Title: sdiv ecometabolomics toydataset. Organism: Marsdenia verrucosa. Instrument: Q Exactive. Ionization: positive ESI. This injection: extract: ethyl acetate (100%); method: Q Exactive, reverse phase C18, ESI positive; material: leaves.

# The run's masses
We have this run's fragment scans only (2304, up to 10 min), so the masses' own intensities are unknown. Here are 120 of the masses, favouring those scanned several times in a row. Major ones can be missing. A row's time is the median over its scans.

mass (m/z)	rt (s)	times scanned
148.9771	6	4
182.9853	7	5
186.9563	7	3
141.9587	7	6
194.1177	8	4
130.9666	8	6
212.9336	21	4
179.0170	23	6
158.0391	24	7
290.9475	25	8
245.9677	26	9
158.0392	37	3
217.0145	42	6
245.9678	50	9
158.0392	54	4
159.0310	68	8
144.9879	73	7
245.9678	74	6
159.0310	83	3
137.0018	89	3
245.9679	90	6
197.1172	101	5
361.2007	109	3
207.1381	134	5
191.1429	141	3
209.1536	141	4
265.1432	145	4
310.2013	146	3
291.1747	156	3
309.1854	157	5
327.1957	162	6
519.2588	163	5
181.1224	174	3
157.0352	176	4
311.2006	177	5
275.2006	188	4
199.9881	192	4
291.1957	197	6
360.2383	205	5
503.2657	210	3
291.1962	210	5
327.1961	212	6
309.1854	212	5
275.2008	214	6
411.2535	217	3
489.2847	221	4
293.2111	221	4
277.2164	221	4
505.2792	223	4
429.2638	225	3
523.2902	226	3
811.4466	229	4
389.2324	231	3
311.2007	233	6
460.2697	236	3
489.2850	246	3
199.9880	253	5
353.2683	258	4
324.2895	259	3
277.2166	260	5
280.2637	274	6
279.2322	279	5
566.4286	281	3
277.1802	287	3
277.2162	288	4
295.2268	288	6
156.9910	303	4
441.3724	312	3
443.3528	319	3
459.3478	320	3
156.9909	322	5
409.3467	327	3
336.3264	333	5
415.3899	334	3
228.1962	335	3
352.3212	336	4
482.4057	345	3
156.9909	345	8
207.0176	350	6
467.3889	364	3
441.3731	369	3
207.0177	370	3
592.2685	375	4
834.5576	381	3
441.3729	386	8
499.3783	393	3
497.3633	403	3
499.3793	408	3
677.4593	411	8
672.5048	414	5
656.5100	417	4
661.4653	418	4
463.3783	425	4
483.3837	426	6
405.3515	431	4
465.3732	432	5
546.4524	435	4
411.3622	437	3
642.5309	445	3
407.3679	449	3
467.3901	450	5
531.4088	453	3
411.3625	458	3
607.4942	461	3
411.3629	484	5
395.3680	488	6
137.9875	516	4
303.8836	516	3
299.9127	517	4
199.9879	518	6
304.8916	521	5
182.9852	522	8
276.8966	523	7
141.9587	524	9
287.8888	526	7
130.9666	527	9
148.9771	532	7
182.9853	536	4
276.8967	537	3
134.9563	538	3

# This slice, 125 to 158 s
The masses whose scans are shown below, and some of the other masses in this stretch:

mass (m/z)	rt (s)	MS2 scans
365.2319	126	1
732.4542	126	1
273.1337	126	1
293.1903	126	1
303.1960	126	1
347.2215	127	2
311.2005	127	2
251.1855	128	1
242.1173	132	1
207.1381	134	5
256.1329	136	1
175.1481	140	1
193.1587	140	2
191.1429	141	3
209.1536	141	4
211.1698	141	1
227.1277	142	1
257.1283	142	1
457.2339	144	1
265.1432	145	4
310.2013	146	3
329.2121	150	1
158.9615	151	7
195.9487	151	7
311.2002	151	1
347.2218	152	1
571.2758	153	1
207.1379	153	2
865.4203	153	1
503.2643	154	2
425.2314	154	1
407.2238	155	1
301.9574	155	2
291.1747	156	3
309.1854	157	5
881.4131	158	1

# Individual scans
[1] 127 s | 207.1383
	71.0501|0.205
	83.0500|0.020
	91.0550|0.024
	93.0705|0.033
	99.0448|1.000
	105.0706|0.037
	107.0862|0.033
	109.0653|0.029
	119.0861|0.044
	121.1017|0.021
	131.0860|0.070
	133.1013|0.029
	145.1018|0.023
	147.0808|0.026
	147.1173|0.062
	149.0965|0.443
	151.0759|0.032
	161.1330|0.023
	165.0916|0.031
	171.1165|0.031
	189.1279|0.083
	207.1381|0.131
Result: Ion formula C13H19O2+; adduct and structure open. (p = 0.99).
Peaks: m/z 71.0501 C4H7O+; m/z 99.0448 C5H7O2+; m/z 119.0861 C9H11+ (C4H8O2 lost); m/z 131.0860 C10H11+ (C3H8O2 lost); m/z 147.1173 C11H15+ (C2H4O2 lost); m/z 149.0965 C10H13O+ (C3H6O lost); m/z 189.1279 C13H17O+ (H2O lost); m/z 207.1381 C13H19O2+ precursor

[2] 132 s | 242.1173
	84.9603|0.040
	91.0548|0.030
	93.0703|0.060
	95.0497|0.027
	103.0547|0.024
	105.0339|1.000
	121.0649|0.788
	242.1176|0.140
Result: Ion formula C15H16NO2+; adduct and structure open. (p = 1.00). Class: Phenols.
Peaks: m/z 93.0703 C7H9+; m/z 105.0339 C7H5O+; m/z 121.0649 C8H9O+; m/z 242.1176 C15H16NO2+ precursor

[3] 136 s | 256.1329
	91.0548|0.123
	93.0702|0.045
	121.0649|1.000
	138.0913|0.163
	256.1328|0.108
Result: Tentatively N-[2-(4-hydroxyphenyl)ethyl]-2-phenylacetamide, O=C(Cc1ccccc1)NCCc1ccc(O)cc1 (C16H17NO2, [M+H]+). (p = 0.68).
Structure candidates for C16H17NO2 [M+H]+, most likely first: N-[2-(4-hydroxyphenyl)ethyl]-2-phenylacetamide, O=C(Cc1ccccc1)NCCc1ccc(O)cc1 68%; none of these 32%
Peaks: m/z 91.0548 C7H7+; m/z 93.0702 C7H9+; m/z 121.0649 C8H9O+; m/z 138.0913 C8H12NO+; m/z 256.1328 C16H18NO2+ precursor

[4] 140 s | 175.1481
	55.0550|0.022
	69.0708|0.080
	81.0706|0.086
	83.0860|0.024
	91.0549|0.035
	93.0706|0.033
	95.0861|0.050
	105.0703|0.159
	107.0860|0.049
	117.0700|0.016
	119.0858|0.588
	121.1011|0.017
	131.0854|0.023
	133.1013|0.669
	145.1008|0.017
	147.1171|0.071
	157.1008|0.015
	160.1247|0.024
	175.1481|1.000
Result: Ion formula C13H19+; adduct and structure open. (p = 1.00).
Peaks: m/z 69.0708 C5H9+; m/z 81.0706 C6H9+ (C7H10 lost); m/z 91.0549 C7H7+ (C6H12 lost); m/z 93.0706 C7H9+ (C6H10 lost); m/z 95.0861 C7H11+ (C6H8 lost); m/z 105.0703 C8H9+ (C5H10 lost); m/z 107.0860 C8H11+ (C5H8 lost); m/z 119.0858 C9H11+ (C4H8 lost); m/z 147.1171 C11H15+ (C2H4 lost); m/z 175.1481 C13H19+ precursor

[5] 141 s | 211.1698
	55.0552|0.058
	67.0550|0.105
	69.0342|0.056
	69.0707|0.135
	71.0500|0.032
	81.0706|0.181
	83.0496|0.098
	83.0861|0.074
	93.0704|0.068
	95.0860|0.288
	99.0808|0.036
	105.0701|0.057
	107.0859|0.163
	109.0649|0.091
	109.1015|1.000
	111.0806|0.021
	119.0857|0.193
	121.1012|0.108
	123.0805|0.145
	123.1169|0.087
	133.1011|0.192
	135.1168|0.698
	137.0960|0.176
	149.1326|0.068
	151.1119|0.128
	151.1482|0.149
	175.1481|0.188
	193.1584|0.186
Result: Likely formula C13H22O2 ([M+H]+, ion C13H23O2+). (p = 0.83).
Peaks: m/z 55.0552 C4H7+; m/z 67.0550 C5H7+; m/z 69.0342 C4H5O+; m/z 69.0707 C5H9+; m/z 81.0706 C6H9+; m/z 83.0496 C5H7O+; m/z 83.0861 C6H11+; m/z 93.0704 C7H9+; m/z 95.0860 C7H11+; m/z 105.0701 C8H9+; m/z 107.0859 C8H11+; m/z 109.0649 C7H9O+; m/z 109.1015 C8H13+; m/z 123.0805 C8H11O+ (C5H12O lost); m/z 123.1169 C9H15+ (C4H8O2 lost); m/z 135.1168 C10H15+ (C3H8O2 lost); m/z 137.0960 C9H13O+ (C4H10O lost); m/z 149.1326 C11H17+ (C2H6O2 lost); m/z 151.1119 C10H15O+ (C3H8O lost); m/z 151.1482 C11H19+ (C2H4O2 lost); m/z 175.1481 C13H19+ (2 H2O lost); m/z 193.1584 C13H21O+ (H2O lost)

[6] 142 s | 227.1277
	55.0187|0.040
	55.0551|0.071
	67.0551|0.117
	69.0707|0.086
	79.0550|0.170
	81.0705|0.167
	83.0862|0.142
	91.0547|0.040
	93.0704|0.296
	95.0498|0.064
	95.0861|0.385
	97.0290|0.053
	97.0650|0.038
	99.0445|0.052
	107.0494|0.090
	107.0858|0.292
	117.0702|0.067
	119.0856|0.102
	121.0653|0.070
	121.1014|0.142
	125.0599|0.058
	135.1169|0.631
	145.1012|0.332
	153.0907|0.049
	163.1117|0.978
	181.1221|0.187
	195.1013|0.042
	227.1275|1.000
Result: Likely formula C12H18O4 ([M+H]+, ion C12H19O4+). (p = 0.92).
Peaks: m/z 55.0187 C3H3O+; m/z 55.0551 C4H7+; m/z 67.0551 C5H7+; m/z 69.0707 C5H9+; m/z 79.0550 C6H7+; m/z 81.0705 C6H9+; m/z 83.0862 C6H11+; m/z 91.0547 C7H7+; m/z 93.0704 C7H9+; m/z 95.0498 C6H7O+; m/z 95.0861 C7H11+; m/z 97.0290 C5H5O2+; m/z 99.0445 C5H7O2+; m/z 107.0494 C7H7O+; m/z 107.0858 C8H11+; m/z 117.0702 C9H9+; m/z 119.0856 C9H11+; m/z 121.0653 C8H9O+; m/z 125.0599 C7H9O2+; m/z 135.1169 C10H15+ (C2H4O4 lost); m/z 145.1012 C11H13+; m/z 153.0907 C9H13O2+ (C3H6O2 lost); m/z 163.1117 C11H15O+ (CH2O2 + H2O lost); m/z 181.1221 C11H17O2+ (CH2O2 lost); m/z 195.1013 C11H15O3+ (CH4O lost); m/z 227.1275 C12H19O4+ precursor

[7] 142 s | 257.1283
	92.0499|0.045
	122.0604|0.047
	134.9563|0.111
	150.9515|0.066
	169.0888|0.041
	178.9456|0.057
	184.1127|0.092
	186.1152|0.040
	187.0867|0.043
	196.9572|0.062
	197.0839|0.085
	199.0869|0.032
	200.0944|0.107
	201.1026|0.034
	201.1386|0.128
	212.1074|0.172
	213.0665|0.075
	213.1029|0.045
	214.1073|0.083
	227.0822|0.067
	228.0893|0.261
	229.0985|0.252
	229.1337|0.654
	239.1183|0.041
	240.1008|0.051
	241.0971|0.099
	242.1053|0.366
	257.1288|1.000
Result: Ion formula C15H17N2O2+; adduct and structure open. (p = 1.00).
Peaks: m/z 92.0499 C6H6N+; m/z 122.0604 C7H8NO+; m/z 184.1127 C13H14N+ (C2H3NO2 lost); m/z 187.0867 C11H11N2O+ (C4H6O lost); m/z 197.0839 C13H11NO+•; m/z 199.0869 C12H11N2O+ (C3H6O lost); m/z 200.0944 C12H12N2O+•; m/z 201.1026 C12H13N2O+ (C3H4O lost); m/z 201.1386 C13H17N2+ (C2O2 lost); m/z 212.1074 C14H14NO+ (CH3NO lost); m/z 213.0665 C12H9N2O2+ (C3H8 lost); m/z 213.1029 C13H13N2O+ (C2H4O lost); m/z 227.0822 C13H11N2O2+ (C2H6 lost); m/z 228.0893 C13H12N2O2+•; m/z 229.0985 C13H13N2O2+ (C2H4 lost); m/z 229.1337 C14H17N2O+ (CO lost); m/z 239.1183 C15H15N2O+ (H2O lost); m/z 241.0971 C14H13N2O2+ (CH4 lost); m/z 242.1053 C14H14N2O2+•; m/z 257.1288 C15H17N2O2+ precursor

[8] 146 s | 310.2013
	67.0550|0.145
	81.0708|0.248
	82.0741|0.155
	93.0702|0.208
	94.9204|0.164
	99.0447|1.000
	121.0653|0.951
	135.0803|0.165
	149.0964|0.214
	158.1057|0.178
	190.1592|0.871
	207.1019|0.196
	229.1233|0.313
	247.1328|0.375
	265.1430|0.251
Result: Ion formula C17H28NO4+; adduct and structure open. (p = 0.97).
Peaks: m/z 67.0550 C5H7+; m/z 81.0708 C6H9+; m/z 93.0702 C7H9+; m/z 99.0447 C5H7O2+; m/z 121.0653 C8H9O+; m/z 135.0803 C9H11O+; m/z 149.0964 C10H13O+; m/z 190.1592 C13H20N+; m/z 207.1019 C12H15O3+; m/z 229.1233 C15H17O2+; m/z 247.1328 C15H19O3+

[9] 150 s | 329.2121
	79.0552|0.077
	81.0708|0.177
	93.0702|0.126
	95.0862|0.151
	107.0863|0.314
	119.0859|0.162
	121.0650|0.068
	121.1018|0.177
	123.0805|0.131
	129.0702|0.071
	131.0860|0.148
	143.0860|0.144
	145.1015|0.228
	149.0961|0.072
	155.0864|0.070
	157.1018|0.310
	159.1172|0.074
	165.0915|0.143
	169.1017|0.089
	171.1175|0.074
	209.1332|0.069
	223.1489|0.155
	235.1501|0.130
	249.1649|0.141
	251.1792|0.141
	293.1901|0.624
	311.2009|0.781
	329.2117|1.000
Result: Level 3: related to the [M+H-H2O]+ ion of Iloprost, CC#CCC(C)C(O)C=CC1C(O)CC2CC(=CCCCC(=O)O)CC21, with -CH2 (-14.0157 Da). That gives C21H29O3+. Treat the relationship as a lead only.
Peaks: m/z 79.0552 C6H7+; m/z 81.0708 C6H9+; m/z 93.0702 C7H9+; m/z 95.0862 C7H11+; m/z 107.0863 C8H11+; m/z 119.0859 C9H11+; m/z 123.0805 C8H11O+; m/z 129.0702 C10H9+; m/z 131.0860 C10H11+; m/z 143.0860 C11H11+; m/z 145.1015 C11H13+; m/z 149.0961 C10H13O+; m/z 155.0864 C12H11+; m/z 157.1018 C12H13+; m/z 159.1172 C12H15+; m/z 165.0915 C10H13O2+; m/z 169.1017 C13H13+; m/z 171.1175 C13H15+; m/z 209.1332 C16H17+; m/z 223.1489 C17H19+; m/z 251.1792 C19H23+ (C2H6O3 lost); m/z 293.1901 C21H25O+ (2 H2O lost); m/z 311.2009 C21H27O2+ (H2O lost); m/z 329.2117 C21H29O3+ precursor

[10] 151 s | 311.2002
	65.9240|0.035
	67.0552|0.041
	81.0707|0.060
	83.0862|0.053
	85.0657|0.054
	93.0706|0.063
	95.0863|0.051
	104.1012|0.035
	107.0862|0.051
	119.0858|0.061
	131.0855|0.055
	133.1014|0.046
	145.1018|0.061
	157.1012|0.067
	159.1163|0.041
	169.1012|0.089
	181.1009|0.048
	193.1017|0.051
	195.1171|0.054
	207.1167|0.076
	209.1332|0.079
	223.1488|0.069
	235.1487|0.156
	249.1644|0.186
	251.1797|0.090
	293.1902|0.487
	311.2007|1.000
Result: Ion formula C21H27O2+; adduct and structure open. (p = 1.00).
Peaks: m/z 67.0552 C5H7+; m/z 81.0707 C6H9+; m/z 83.0862 C6H11+; m/z 85.0657 C5H9O+; m/z 93.0706 C7H9+; m/z 95.0863 C7H11+; m/z 107.0862 C8H11+; m/z 119.0858 C9H11+; m/z 131.0855 C10H11+; m/z 145.1018 C11H13+; m/z 157.1012 C12H13+; m/z 169.1012 C13H13+; m/z 181.1009 C14H13+; m/z 193.1017 C15H13+; m/z 195.1171 C15H15+; m/z 207.1167 C16H15+; m/z 209.1332 C16H17+; m/z 223.1488 C17H19+ (C4H8O2 lost); m/z 235.1487 C18H19+ (C3H8O2 lost); m/z 249.1644 C19H21+ (C2H6O2 lost); m/z 251.1797 C19H23+ (C2H4O2 lost); m/z 293.1902 C21H25O+ (H2O lost); m/z 311.2007 C21H27O2+ precursor

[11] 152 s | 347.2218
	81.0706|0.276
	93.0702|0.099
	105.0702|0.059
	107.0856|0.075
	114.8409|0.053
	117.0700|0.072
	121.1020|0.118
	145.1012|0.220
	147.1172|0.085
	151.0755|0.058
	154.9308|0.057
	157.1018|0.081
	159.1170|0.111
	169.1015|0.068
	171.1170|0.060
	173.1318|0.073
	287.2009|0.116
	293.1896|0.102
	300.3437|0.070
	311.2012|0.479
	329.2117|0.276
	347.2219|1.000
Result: Ion formula C21H31O4+; adduct and structure open. (p = 0.99).
Structure candidates, most likely first: CC12CCC(O)CC1=CCC1C2CCC2(C)C3C4COC12OC3CO4 as [M+H]+ 20%; 3a,11b,21-Trihydroxy-20-oxo-5b-pregnan-18-al, CC12CCC(O)CC1CCC1C2C(O)CC2(C=O)C(C(=O)CO)CCC12 as [M+H-H2O]+ 8%; CC1OC(=O)C23CCC4C(CC=C5CC(O)CCC54C)C2(O)CCC13 as [M+H]+ 6%; CC(=O)C1CCC2C3=CC(=O)C4CC(O)C(O)CC4(C)C3CCC12C as [M+H]+ 4%; none of these 62%
Peaks: m/z 81.0706 C6H9+; m/z 93.0702 C7H9+; m/z 105.0702 C8H9+; m/z 107.0856 C8H11+; m/z 117.0700 C9H9+; m/z 145.1012 C11H13+; m/z 147.1172 C11H15+; m/z 151.0755 C9H11O2+; m/z 157.1018 C12H13+; m/z 159.1170 C12H15+; m/z 169.1015 C13H13+; m/z 171.1170 C13H15+; m/z 287.2009 C19H27O2+ (C2H4O2 lost); m/z 311.2012 C21H27O2+ (2 H2O lost); m/z 329.2117 C21H29O3+ (H2O lost); m/z 347.2219 C21H31O4+ precursor

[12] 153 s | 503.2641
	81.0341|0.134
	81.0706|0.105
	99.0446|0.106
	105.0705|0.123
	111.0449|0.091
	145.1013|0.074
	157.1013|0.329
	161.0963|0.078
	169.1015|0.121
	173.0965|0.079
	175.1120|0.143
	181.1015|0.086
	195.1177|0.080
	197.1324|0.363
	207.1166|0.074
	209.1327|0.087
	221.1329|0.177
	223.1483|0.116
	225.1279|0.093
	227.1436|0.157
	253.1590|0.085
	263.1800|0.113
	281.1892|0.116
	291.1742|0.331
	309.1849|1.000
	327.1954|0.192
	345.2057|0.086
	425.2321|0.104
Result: Ion formula probably C28H39O8+. (p = 0.86).
Peaks: m/z 81.0341 C5H5O+; m/z 81.0706 C6H9+; m/z 99.0446 C5H7O2+; m/z 105.0705 C8H9+; m/z 111.0449 C6H7O2+; m/z 145.1013 C11H13+; m/z 157.1013 C12H13+; m/z 161.0963 C11H13O+; m/z 169.1015 C13H13+; m/z 173.0965 C12H13O+; m/z 175.1120 C12H15O+; m/z 181.1015 C14H13+; m/z 195.1177 C15H15+; m/z 197.1324 C15H17+; m/z 207.1166 C16H15+; m/z 209.1327 C16H17+; m/z 221.1329 C17H17+; m/z 223.1483 C17H19+; m/z 225.1279 C16H17O+; m/z 227.1436 C16H19O+; m/z 253.1590 C18H21O+; m/z 263.1800 C20H23+; m/z 291.1742 C21H23O+; m/z 309.1849 C21H25O2+; m/z 327.1954 C21H27O3+; m/z 345.2057 C21H29O4+; m/z 425.2321 C26H33O5+ (C2H6O3 lost)

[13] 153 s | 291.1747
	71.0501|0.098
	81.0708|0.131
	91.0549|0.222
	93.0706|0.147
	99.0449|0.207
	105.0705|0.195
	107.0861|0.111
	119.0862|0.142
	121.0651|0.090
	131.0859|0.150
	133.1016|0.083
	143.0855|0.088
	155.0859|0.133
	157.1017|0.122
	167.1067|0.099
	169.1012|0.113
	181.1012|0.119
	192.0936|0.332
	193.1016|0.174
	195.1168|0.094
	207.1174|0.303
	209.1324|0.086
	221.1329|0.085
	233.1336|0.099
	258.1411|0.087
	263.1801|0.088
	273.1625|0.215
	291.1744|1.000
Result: Ion formula probably C21H23O+. (p = 0.75).
Peaks: m/z 71.0501 C4H7O+; m/z 81.0708 C6H9+; m/z 91.0549 C7H7+; m/z 93.0706 C7H9+; m/z 105.0705 C8H9+; m/z 107.0861 C8H11+; m/z 119.0862 C9H11+; m/z 121.0651 C8H9O+; m/z 131.0859 C10H11+; m/z 143.0855 C11H11+; m/z 155.0859 C12H11+; m/z 157.1017 C12H13+; m/z 169.1012 C13H13+; m/z 181.1012 C14H13+; m/z 192.0936 C15H12+•; m/z 193.1016 C15H13+ (C6H10O lost); m/z 195.1168 C15H15+ (C6H8O lost); m/z 207.1174 C16H15+ (C5H8O lost); m/z 209.1324 C16H17+ (C5H6O lost); m/z 221.1329 C17H17+ (C4H6O lost); m/z 233.1336 C18H17+ (C3H6O lost); m/z 258.1411 C20H18+•; m/z 263.1801 C20H23+ (CO lost); m/z 291.1744 C21H23O+ precursor

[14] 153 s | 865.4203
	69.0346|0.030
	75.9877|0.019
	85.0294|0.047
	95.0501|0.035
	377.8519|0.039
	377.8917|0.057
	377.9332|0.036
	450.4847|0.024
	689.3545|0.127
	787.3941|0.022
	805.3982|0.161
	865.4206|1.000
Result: Likely formula C42H66O17 ([M+Na]+, ion C42H66NaO17+). (p = 0.88).
Peaks: m/z 69.0346 C4H5O+; m/z 85.0294 C4H5O2+; m/z 95.0501 C6H7O+; m/z 805.3982 C40H62NaO15+ (C2H4O2 lost); m/z 865.4206 C42H66NaO17+ precursor

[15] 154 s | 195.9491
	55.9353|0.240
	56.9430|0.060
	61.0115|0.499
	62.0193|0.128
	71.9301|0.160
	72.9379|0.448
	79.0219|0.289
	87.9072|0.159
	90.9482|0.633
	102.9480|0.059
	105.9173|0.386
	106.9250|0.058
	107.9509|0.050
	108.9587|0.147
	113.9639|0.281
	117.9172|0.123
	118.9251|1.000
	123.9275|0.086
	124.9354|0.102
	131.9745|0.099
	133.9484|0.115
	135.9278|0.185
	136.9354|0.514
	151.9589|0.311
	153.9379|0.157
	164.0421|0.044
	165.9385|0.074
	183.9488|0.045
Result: Reads as inorganic or metal-containing ion. (p = 0.80)

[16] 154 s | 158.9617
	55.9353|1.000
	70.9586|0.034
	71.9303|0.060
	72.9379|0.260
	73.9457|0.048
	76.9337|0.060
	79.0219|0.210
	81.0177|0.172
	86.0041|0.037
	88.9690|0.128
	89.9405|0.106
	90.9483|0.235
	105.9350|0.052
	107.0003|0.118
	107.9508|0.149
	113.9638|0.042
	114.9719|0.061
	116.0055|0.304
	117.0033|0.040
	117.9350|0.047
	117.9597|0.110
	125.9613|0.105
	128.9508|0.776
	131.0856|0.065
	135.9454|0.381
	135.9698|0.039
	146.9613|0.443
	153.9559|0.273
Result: Reads as salt cluster ion. (p = 0.80)

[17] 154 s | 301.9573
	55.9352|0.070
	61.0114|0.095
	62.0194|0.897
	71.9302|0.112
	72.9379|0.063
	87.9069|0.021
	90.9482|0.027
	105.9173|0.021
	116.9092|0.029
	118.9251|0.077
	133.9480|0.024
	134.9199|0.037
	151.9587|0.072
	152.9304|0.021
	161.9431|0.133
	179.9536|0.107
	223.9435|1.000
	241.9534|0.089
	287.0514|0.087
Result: Reads as iron adduct ion (FeC12H8NO3S+). (p = 0.64)

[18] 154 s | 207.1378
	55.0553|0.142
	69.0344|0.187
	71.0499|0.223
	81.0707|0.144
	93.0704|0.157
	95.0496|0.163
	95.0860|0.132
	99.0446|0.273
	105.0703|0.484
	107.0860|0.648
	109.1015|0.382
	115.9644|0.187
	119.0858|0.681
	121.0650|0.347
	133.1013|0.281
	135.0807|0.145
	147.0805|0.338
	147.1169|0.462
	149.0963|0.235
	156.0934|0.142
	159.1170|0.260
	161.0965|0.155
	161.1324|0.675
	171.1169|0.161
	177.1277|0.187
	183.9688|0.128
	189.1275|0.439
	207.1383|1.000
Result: Ion formula C13H19O2+; adduct and structure open. (p = 0.99).
Peaks: m/z 55.0553 C4H7+; m/z 69.0344 C4H5O+; m/z 71.0499 C4H7O+; m/z 81.0707 C6H9+; m/z 93.0704 C7H9+; m/z 95.0496 C6H7O+; m/z 95.0860 C7H11+; m/z 99.0446 C5H7O2+; m/z 105.0703 C8H9+; m/z 107.0860 C8H11+; m/z 109.1015 C8H13+ (C5H6O2 lost); m/z 119.0858 C9H11+ (C4H8O2 lost); m/z 121.0650 C8H9O+ (C5H10O lost); m/z 135.0807 C9H11O+ (C4H8O lost); m/z 147.0805 C10H11O+ (C3H8O lost); m/z 147.1169 C11H15+ (C2H4O2 lost); m/z 149.0963 C10H13O+ (C3H6O lost); m/z 156.0934 C12H12+•; m/z 159.1170 C12H15+ (CH4O2 lost); m/z 161.0965 C11H13O+ (C2H6O lost); m/z 161.1324 C12H17+ (CH2O2 lost); m/z 171.1169 C13H15+ (2 H2O lost); m/z 177.1277 C12H17O+ (CH2O lost); m/z 189.1275 C13H17O+ (H2O lost); m/z 207.1383 C13H19O2+ precursor

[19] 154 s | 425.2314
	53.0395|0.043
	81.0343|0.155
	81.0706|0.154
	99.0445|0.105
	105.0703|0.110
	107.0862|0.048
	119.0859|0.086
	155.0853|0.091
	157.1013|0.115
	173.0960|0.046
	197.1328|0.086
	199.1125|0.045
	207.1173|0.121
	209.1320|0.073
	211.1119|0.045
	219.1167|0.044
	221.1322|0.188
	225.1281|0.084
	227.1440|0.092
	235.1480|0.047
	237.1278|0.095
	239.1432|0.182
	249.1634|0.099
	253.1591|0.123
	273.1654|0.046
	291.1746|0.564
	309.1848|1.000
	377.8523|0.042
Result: Low-mass fragments fit 157.1013 C12H13+, 119.0859 C9H11+, 105.0703 C8H9+, 99.0445 C5H7O2+, 81.0706 C6H9+, 81.0343 C5H5O+. Formula candidates: C26H33O5+, score 0.36. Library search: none.

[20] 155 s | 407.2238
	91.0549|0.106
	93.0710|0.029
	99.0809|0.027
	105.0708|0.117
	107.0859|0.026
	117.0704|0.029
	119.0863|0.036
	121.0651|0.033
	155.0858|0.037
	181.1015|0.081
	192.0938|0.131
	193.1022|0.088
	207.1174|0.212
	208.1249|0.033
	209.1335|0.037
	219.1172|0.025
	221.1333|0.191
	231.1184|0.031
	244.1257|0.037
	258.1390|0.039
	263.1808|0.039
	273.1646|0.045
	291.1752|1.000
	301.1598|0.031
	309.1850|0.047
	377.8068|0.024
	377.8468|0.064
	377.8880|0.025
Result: Formula candidates: C24H28FN4O+, score 0.57; C26H31O4+, score 0.43. The first would be C24H27FN4O as [M+H]+. If C24H28FN4O+: fragment formulas: 291.1752 C21H23O+, 221.1333 C17H17+, 207.1174 C16H15+, 192.0938 C10H11FN3+, 181.1015 C14H13+. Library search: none.

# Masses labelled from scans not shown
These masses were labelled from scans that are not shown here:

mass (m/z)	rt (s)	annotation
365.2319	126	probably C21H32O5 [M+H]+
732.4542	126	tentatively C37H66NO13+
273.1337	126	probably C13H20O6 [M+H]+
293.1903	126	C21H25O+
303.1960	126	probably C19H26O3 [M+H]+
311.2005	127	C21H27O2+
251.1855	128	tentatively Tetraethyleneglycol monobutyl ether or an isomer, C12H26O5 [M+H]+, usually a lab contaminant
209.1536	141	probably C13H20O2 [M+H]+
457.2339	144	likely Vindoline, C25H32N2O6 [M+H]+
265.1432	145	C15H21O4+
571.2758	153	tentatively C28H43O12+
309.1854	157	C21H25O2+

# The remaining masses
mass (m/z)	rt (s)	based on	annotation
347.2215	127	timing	probably [M+H-H2O]+ of the molecule that gives 365.2319 (C21H32O5)
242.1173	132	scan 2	C15H16NO2+
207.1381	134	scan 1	C13H19O2+
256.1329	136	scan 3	tentatively N-[2-(4-hydroxyphenyl)ethyl]-2-phenylacetamide, C16H17NO2 [M+H]+
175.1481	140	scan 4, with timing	probably [M+H-2H2O]+ of the molecule that gives 211.1698 (C13H22O2)
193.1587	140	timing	probably [M+H-H2O]+ of the molecule that gives 211.1698 (C13H22O2)
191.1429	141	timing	probably [M+H-H2O]+ of the molecule that gives 209.1536 (C13H20O2)
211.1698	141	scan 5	probably C13H22O2 [M+H]+
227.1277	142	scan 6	probably C12H18O4 [M+H]+
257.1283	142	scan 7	C15H17N2O2+
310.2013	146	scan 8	C17H28NO4+
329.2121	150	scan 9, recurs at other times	C21H29O3+ (perhaps background, or a peak's tail)
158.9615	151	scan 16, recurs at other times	probably a salt cluster ion (perhaps background, or a peak's tail)
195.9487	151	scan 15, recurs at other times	probably an inorganic or metal-containing ion (perhaps background, or a peak's tail)
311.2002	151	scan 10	C21H27O2+
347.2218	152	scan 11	C21H31O4+
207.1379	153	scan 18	C13H19O2+
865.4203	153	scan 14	probably C42H66O17 [M+Na]+
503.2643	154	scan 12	tentatively C28H39O8+
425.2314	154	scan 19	no label
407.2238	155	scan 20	no label
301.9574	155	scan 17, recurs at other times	probably an iron adduct ion (perhaps background, or a peak's tail)
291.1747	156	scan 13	tentatively C21H23O+
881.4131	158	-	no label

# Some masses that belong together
- At 126 s, 2 masses probably come from one molecule, C21H32O5: 365.2319 [M+H]+ and 347.2215 [M+H-H2O]+.
- At 141 s, 2 masses probably come from one molecule, C13H20O2: 209.1536 [M+H]+ and 191.1429 [M+H-H2O]+.
- At 141 s, 3 masses probably come from one molecule, C13H22O2: 211.1698 [M+H]+, 193.1587 [M+H-H2O]+ and 175.1481 [M+H-2H2O]+.